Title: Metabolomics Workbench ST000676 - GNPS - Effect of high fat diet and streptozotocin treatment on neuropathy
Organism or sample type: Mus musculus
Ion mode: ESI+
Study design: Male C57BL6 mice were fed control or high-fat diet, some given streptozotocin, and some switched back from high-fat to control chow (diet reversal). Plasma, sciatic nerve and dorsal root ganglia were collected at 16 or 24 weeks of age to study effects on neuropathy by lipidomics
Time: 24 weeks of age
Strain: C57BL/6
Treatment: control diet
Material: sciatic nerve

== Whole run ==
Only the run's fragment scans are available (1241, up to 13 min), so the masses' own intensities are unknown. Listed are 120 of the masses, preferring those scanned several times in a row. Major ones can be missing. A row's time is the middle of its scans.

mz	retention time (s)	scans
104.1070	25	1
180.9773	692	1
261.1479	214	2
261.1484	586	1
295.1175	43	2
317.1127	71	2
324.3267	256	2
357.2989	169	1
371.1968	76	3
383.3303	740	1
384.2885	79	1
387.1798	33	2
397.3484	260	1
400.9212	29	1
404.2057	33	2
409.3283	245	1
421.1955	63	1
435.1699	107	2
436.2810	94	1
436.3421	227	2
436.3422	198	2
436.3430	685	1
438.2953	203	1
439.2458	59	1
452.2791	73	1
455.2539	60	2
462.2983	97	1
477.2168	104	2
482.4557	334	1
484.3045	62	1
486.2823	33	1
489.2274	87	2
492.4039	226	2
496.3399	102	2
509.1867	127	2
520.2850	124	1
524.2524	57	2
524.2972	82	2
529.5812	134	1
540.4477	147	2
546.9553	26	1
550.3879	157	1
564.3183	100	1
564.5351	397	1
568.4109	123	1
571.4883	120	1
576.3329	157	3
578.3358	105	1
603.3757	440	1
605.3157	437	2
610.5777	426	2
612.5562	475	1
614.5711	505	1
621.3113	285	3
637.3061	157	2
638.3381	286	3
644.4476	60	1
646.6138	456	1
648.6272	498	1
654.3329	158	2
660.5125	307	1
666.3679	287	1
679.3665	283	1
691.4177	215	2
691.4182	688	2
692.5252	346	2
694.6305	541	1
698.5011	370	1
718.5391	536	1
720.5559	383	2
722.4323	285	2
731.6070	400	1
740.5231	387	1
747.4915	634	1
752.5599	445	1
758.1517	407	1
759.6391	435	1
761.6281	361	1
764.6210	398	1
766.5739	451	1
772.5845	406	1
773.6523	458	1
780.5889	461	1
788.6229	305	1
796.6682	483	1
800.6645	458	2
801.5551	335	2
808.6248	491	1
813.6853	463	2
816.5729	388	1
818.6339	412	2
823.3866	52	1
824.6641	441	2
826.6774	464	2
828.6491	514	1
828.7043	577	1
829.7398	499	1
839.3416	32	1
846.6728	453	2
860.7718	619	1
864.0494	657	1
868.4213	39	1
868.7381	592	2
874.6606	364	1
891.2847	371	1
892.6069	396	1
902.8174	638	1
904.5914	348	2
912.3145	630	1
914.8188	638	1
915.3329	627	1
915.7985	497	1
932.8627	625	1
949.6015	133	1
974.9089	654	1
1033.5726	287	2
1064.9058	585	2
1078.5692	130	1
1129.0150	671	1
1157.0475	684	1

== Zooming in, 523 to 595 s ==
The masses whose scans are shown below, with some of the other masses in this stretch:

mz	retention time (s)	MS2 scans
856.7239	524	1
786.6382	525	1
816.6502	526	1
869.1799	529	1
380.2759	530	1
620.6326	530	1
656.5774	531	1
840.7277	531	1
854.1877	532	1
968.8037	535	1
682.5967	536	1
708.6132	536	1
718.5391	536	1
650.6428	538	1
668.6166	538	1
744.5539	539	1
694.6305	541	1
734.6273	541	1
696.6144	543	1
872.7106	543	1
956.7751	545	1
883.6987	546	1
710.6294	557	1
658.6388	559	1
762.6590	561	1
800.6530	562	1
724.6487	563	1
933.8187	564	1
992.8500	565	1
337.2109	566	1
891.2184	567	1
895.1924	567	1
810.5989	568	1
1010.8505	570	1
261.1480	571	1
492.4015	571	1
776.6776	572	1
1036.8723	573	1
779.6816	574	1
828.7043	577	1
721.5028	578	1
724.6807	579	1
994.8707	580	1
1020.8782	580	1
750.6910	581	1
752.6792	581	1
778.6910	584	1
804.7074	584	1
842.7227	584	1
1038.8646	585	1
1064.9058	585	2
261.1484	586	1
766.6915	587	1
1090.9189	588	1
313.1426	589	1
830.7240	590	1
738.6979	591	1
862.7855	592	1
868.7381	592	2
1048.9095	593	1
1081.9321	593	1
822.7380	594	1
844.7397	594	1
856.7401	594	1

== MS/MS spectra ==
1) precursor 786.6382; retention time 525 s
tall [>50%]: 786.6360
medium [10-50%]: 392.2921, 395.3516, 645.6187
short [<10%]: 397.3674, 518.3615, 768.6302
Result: C45H89NO7P+; most likely C45H88NO7P as [M+H]+. No structure assigned. Likely class: Glycerophospholipids.
Assigned peaks:
  395.3516 C25H47O3+
  397.3674 C25H49O3+
  518.3615 C27H53NO6P+
  645.6187 C43H81O3+
  786.6360 C45H89NO7P+ precursor

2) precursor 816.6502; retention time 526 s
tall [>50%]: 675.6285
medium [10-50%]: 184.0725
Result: Formula only (level 4): ion C46H91NO8P+; adduct uncertain.
Assigned peaks:
  184.0725 C5H15NO4P+
  675.6285 C44H83O4+

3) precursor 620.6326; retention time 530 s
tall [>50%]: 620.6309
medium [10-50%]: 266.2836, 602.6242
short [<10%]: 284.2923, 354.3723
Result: Ion formula C41H82NO2+; adduct and structure open. Likely class: Sphingolipids.
Assigned peaks:
  266.2836 C18H36N+
  284.2923 C18H38NO+
  354.3723 C23H48NO+
  602.6242 C41H80NO+
  620.6309 C41H82NO2+ precursor

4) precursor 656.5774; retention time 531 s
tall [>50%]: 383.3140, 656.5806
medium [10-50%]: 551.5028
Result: C39H78NO6+; most likely C39H74O6 as [M+NH4]+. No structure assigned. Likely class: Glycerolipids.
Assigned peaks:
  383.3140 C23H43O4+
  551.5028 C35H67O4+
  656.5806 C39H78NO6+ precursor

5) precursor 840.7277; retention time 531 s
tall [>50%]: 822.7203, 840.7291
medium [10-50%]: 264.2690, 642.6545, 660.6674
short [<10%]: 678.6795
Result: C50H98NO8+; most likely C50H97NO8 as [M+H]+. No structure assigned. Likely class: Sphingolipids.
Assigned peaks:
  264.2690 C18H34N+
  642.6545 C44H84NO+
  660.6674 C44H86NO2+
  822.7203 C50H96NO7+
  840.7291 C50H98NO8+ precursor

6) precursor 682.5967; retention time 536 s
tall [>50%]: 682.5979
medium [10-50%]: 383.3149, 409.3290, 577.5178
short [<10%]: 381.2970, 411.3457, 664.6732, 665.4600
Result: Level 3: TG 38:1 | C41H76O6 | [M+NH4]+.
Assigned peaks:
  381.2970 C23H41O4+
  383.3149 C23H43O4+
  409.3290 C25H45O4+
  411.3457 C25H47O4+
  577.5178 C37H69O4+
  682.5979 C41H80NO6+ precursor

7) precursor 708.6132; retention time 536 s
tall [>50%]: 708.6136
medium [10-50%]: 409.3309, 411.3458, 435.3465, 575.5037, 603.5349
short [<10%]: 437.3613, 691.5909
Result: Ion formula C43H82NO6+; adduct and structure open. Likely class: Glycerolipids.
Assigned peaks:
  409.3309 C25H45O4+
  411.3458 C25H47O4+
  435.3465 C27H47O4+
  437.3613 C27H49O4+
  708.6136 C43H82NO6+ precursor

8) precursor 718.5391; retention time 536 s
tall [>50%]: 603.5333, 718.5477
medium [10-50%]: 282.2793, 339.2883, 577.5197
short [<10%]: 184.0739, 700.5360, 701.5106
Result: Formula only (level 4): ion C39H77NO8P+; adduct uncertain.
Assigned peaks:
  282.2793 C18H36NO+
  339.2883 C21H39O3+
  577.5197 C37H69O4+
  701.5106 C39H74O8P+

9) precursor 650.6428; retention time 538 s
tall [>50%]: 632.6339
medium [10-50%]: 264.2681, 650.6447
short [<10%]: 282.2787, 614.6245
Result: ceramide; Cer 18:1;O2/24:0; C42H83NO3; [M+H]+.
Assigned peaks:
  264.2681 C18H34N+
  282.2787 C18H36NO+
  614.6245 C42H80NO+
  632.6339 C42H82NO2+
  650.6447 C42H84NO3+ precursor

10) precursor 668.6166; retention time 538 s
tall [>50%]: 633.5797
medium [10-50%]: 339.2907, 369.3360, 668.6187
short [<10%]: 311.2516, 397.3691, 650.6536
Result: DG 38:1, C41H78O5, [M+NH4]+; diacylglycerol by its class-specific fragments.
Assigned peaks:
  339.2907 C24H37N+•
  369.3360 C23H45O3+
  397.3691 C25H49O3+
  633.5797 C41H77O4+
  668.6187 C41H82NO5+ precursor

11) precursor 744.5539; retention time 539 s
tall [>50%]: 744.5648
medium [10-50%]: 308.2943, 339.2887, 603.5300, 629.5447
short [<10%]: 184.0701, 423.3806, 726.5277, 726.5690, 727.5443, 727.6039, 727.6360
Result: Ion formula C41H79NO8P+; adduct and structure open. Likely class: Glycerophospholipids.
Assigned peaks:
  308.2943 C20H38NO+
  339.2887 C21H39O3+
  423.3806 C27H51O3+
  603.5300 C39H71O4+
  727.5443 C41H78NO7P+•

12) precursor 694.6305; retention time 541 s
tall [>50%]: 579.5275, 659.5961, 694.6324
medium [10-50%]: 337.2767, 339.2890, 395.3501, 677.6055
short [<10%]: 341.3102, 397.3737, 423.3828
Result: [M+NH4]+ of DG 18:1_22:1, C43H80O5 (rule-based lipid annotation).
Assigned peaks:
  337.2767 C24H35N+•
  339.2890 C21H39O3+
  395.3501 C25H47O3+
  423.3828 C27H51O3+
  659.5961 C43H79O4+
  677.6055 C43H81O5+
  694.6324 C43H84NO5+ precursor

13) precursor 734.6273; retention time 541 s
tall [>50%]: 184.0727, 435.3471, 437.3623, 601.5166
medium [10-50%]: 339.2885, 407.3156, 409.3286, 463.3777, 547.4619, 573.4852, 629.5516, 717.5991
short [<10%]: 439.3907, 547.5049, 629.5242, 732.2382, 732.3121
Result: Precursor ion composition C45H84NO6+; no structure assigned.
Assigned peaks:
  339.2885 C21H39O3+
  407.3156 C25H43O4+
  409.3286 C25H45O4+
  435.3471 C27H47O4+
  437.3623 C27H49O4+
  463.3777 C29H51O4+
  547.5049 C36H67O3+
  573.4852 C37H65O4+
  601.5166 C39H69O4+
  717.5991 C45H81O6+

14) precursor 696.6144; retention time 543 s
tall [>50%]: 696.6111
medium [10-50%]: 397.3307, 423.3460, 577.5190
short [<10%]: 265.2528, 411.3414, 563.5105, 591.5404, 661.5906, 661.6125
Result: C42H82NO6+; most likely C42H78O6 as [M+NH4]+. No structure assigned. Likely class: Glycerolipids.
Assigned peaks:
  265.2528 C18H33O+
  397.3307 C24H45O4+
  423.3460 C26H47O4+
  577.5190 C37H69O4+
  696.6111 C42H82NO6+ precursor

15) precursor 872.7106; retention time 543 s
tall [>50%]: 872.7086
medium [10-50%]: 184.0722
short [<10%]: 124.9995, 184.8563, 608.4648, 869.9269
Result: [M+H]+ of PC 42:1, C50H98NO8P (rule-based lipid annotation).
Assigned peaks:
  124.9995 C2H6O4P+
  184.0722 C5H15NO4P+
  608.4648 C32H67NO7P+
  872.7086 C50H99NO8P+ precursor

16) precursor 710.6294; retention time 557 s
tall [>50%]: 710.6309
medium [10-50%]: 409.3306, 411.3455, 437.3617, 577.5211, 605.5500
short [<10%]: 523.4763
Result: Ion formula C43H84NO6+; adduct and structure open. Likely class: Glycerolipids.
Assigned peaks:
  409.3306 C25H45O4+
  411.3455 C25H47O4+
  437.3617 C27H49O4+
  605.5500 C39H73O4+
  710.6309 C43H84NO6+ precursor

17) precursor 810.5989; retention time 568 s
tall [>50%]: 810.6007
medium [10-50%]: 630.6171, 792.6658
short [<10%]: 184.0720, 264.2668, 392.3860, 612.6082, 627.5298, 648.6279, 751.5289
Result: Ion formula probably C44H86NNaO8P+.

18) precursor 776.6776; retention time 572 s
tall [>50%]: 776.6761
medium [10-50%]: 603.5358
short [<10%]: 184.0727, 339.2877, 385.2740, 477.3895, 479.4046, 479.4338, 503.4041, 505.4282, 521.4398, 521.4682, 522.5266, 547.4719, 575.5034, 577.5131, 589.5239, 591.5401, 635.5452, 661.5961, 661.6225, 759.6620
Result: Ion formula C48H90NO6+; adduct and structure open. Likely class: Glycerolipids.
Assigned peaks:
  339.2877 C21H39O3+
  385.2740 C25H37O3+
  477.3895 C30H53O4+
  479.4046 C30H55O4+
  503.4041 C32H55O4+
  547.4719 C35H63O4+
  575.5034 C37H67O4+
  577.5131 C37H69O4+
  603.5358 C39H71O4+
  661.5961 C42H79NO4+•
  661.6225 C47H81O+
  776.6761 C48H90NO6+ precursor

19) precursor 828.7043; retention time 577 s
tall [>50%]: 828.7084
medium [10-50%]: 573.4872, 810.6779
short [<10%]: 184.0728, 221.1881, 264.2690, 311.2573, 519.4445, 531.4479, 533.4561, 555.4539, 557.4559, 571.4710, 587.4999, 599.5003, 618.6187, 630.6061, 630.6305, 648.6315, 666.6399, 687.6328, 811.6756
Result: Ion formula probably C52H94NO6+. This scan alone may not settle the call.
Assigned peaks:
  221.1881 C15H25O+
  264.2690 C18H34N+
  311.2573 C19H35O3+
  533.4561 C34H61O4+
  557.4559 C36H61O4+
  571.4710 C37H63O4+
  573.4872 C37H65O4+
  587.4999 C38H67O4+
  599.5003 C39H67O4+
  618.6187 C41H80NO2+
  630.6061 C46H78+•
  666.6399 C42H84NO4+
  811.6756 C52H91O6+
  828.7084 C52H94NO6+ precursor

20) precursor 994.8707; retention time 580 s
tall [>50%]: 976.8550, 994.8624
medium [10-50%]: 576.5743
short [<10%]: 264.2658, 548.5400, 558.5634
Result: C60H116NO9+; most likely C60H115NO9 as [M+H]+. No structure assigned.
Assigned peaks:
  264.2658 C18H34N+
  548.5400 C36H70NO2+
  976.8550 C60H114NO8+
  994.8624 C60H116NO9+ precursor
Structure candidates for C60H115NO9 [M+H]+, most likely first:
  17% CCCCCCCCCCCCCC=CC(O)C(COC1OC(CO)C(O)C(O)C1OC(=O)CCCCCCCCCCCCCCC)NC(=O)CCCCCCCCCCCCCCCCCCC (in silico)
  4% CCCCCCCCCCCCCC=CC(O)C(COC1OC(COC(=O)CCCCCCCCCCCCCCC)C(O)C(O)C1O)NC(=O)CCCCCCCCCCCCCCCCCCC (in silico)
  79% none of these

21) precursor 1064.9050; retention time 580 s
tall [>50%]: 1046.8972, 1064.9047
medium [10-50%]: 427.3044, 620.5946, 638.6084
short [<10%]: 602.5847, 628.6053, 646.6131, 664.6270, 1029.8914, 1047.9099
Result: C64H122NO10+; most likely C64H121NO10 as [M+H]+. No structure assigned. Likely class: Sphingolipids. This scan alone may not settle the call.
Assigned peaks:
  427.3044 C24H43O6+
  602.5847 C40H76NO2+
  620.5946 C40H78NO3+
  638.6084 C40H80NO4+
  646.6131 C42H80NO3+
  1029.8914 C64H119NO8+•
  1046.8972 C64H120NO9+
  1064.9047 C64H122NO10+ precursor
Structure candidates for C64H121NO10 [M+H]+, most likely first:
  26% CCCCCCC=CCCCCCCCCCC(=O)OC1C(OCC(NC(=O)C(O)CCCCCCCCCCCCCCCCCCCC)C(O)C=CCCCCCCCCCCCCC)OC(CO)C(O)C1O
  74% none of these

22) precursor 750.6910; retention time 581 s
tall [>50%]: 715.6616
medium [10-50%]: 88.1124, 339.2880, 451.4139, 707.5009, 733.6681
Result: C47H92NO5+; most likely C47H88O5 as [M+NH4]+. No structure assigned. Likely class: Glycerolipids.
Assigned peaks:
  339.2880 C21H39O3+
  451.4139 C29H55O3+
  715.6616 C47H87O4+
  733.6681 C47H89O5+

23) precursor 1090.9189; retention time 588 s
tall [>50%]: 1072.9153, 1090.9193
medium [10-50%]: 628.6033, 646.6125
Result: Tentatively CCCCCCC=CCCCCCCCCCC(=O)OC1C(OCC(NC(=O)C(O)CCCCCCCCCCCCCCC=CCCCCCCCC)C(O)C=CCCCCCCCCCCC)OC(CO)C(O)C1O or a related isomer (C66H123NO10, [M+H]+). Likely class: Sphingolipids.
Assigned peaks:
  628.6033 C42H78NO2+
  646.6125 C42H80NO3+
  1072.9153 C66H122NO9+
  1090.9193 C66H124NO10+ precursor

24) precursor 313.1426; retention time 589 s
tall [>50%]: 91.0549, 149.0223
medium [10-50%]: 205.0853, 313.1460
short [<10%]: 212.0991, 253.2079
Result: Likely Benzyl butyl phthalate, CCCCOC(=O)c1ccccc1C(=O)OCc1ccccc1 or a close isomer (C19H20O4, [M+H]+). Likely class: Benzene and substituted derivatives.
Assigned peaks:
  91.0549 C7H7+
  149.0223 C8H5O3+
  205.0853 C12H13O3+

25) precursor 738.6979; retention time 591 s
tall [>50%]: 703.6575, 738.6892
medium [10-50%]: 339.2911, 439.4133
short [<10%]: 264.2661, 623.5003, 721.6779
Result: Ion formula C46H92NO5+; adduct and structure open. Likely class: Glycerolipids.
Assigned peaks:
  264.2661 C18H34N+
  339.2911 C24H37N+•
  439.4133 C28H55O3+
  703.6575 C46H87O4+
  738.6892 C46H92NO5+ precursor

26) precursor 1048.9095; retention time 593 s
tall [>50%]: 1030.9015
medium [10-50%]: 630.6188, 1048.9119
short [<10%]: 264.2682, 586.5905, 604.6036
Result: Ion formula probably C64H122NO9+. Likely class: Sphingolipids.
Assigned peaks:
  264.2682 C18H34N+
  586.5905 C40H76NO+
  604.6036 C40H78NO2+
  630.6188 C42H80NO2+
  1030.9015 C64H120NO8+
  1048.9119 C64H122NO9+ precursor

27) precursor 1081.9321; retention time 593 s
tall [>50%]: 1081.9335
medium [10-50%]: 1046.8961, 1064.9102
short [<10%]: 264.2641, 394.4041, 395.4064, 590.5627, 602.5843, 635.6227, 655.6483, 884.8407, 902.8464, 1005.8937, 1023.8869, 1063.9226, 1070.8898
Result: C64H125N2O10+; most likely C64H121NO10 as [M+NH4]+. No structure assigned.
Assigned peaks:
  394.4041 C26H52NO+
  602.5843 C40H76NO2+
  655.6483 C44H83N2O+
  884.8407 C58H110NO4+
  902.8464 C58H112NO5+
  1005.8937 C58H121N2O10+
  1023.8869 C61H119N2O9+
  1046.8961 C64H120NO9+
  1063.9226 C64H123N2O9+
  1064.9102 C64H122NO10+
  1081.9335 C64H125N2O10+ precursor
Structure candidates for C64H121NO10 [M+NH4]+, most likely first:
  9% CCCCCCCCCCCCCC=CC(O)C(COC1OC(CO)C(O)C(O)C1O)NC(=O)CCCCCCCCCC=CCCCCCCCCCCCCCCOC(=O)CCCCCCCCCCCCC
  5% CCCCCCC=CCCCCCCCCCC(=O)OC1C(OCC(NC(=O)C(O)CCCCCCCCCCCCCCCCCCCC)C(O)C=CCCCCCCCCCCCCC)OC(CO)C(O)C1O
  4% CCCCCCCCC=CCCCCCCCC(=O)OCCCCCCCCCCCCCCCCCCCCCCCCCC(=O)NC(COC1OC(CO)C(O)C(O)C1O)C(O)C=CCCCCCCCCC
  4% CCCCCCCCC=CCCCCCCCC(=O)OCCCCCCCCCCCCCCCCCCCCCC(=O)NC(COC1OC(CO)C(O)C(O)C1O)C(O)C=CCCCCCCCCCCCCC (in silico)
  3% CCCCCCCCC=CCCCCCCCC(=O)OCCCCCCCCCCCCCCCCCCCCCCCC(=O)NC(COC1OC(CO)C(O)C(O)C1O)C(O)C=CCCCCCCCCCCC (in silico)
  75% none of these

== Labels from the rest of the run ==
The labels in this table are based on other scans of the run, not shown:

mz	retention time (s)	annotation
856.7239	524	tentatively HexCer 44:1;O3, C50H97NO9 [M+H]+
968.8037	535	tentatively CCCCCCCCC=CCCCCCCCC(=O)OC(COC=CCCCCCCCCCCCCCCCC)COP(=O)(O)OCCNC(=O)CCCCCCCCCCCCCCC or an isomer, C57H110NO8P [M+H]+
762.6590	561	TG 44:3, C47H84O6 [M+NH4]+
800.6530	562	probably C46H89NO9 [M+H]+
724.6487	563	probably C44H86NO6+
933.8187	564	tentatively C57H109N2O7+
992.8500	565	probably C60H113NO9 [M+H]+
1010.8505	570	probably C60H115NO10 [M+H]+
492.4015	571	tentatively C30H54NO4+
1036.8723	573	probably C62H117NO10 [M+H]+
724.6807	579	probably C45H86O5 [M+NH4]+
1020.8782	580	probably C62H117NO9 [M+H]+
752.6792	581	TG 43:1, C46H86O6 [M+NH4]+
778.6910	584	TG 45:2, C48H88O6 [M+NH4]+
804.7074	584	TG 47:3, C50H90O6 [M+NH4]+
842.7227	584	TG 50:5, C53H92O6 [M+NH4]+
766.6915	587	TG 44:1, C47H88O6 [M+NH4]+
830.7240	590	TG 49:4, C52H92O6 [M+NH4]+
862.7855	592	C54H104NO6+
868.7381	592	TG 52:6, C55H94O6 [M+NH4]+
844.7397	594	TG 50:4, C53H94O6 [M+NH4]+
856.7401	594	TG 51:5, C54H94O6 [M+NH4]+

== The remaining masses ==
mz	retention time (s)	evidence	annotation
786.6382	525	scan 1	probably C45H88NO7P [M+H]+
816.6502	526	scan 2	C46H91NO8P+
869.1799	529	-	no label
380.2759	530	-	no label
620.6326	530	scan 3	C41H82NO2+
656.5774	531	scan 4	probably C39H74O6 [M+NH4]+
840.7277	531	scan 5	probably C50H97NO8 [M+H]+
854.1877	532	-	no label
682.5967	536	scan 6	TG 38:1, C41H76O6 [M+NH4]+
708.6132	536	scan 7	C43H82NO6+
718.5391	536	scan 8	C39H77NO8P+
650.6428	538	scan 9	Cer 18:1;O2/24:0, C42H83NO3 [M+H]+
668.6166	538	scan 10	DG 38:1, C41H78O5 [M+NH4]+
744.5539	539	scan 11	C41H79NO8P+
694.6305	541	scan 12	DG 18:1_22:1, C43H80O5 [M+NH4]+
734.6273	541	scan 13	C45H84NO6+
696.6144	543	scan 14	probably C42H78O6 [M+NH4]+
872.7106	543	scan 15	PC 42:1, C50H98NO8P [M+H]+
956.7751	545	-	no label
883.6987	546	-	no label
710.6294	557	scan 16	C43H84NO6+
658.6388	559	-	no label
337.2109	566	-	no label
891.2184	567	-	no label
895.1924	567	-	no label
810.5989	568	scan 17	tentatively C44H86NNaO8P+
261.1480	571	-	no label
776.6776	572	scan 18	C48H90NO6+
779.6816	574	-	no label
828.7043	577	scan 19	tentatively C52H94NO6+
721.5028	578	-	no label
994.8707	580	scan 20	probably C60H115NO9 [M+H]+
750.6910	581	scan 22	probably C47H88O5 [M+NH4]+
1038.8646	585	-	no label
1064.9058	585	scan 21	probably C64H121NO10 [M+H]+
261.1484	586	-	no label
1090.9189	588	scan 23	tentatively CCCCCCC=CCCCCCCCCCC(=O)OC1C(OCC(NC(=O)C(O)CCCCCCCCCCCCCCC=CCCCCCCCC)C(O)C=CCCCCCCCCCCC)OC(CO)C(O)C1O or an isomer, C66H123NO10 [M+H]+
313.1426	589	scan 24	likely Benzyl butyl phthalate or an isomer, C19H20O4 [M+H]+, usually a lab contaminant
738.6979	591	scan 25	C46H92NO5+
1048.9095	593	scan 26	tentatively C64H122NO9+
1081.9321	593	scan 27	probably C64H121NO10 [M+NH4]+
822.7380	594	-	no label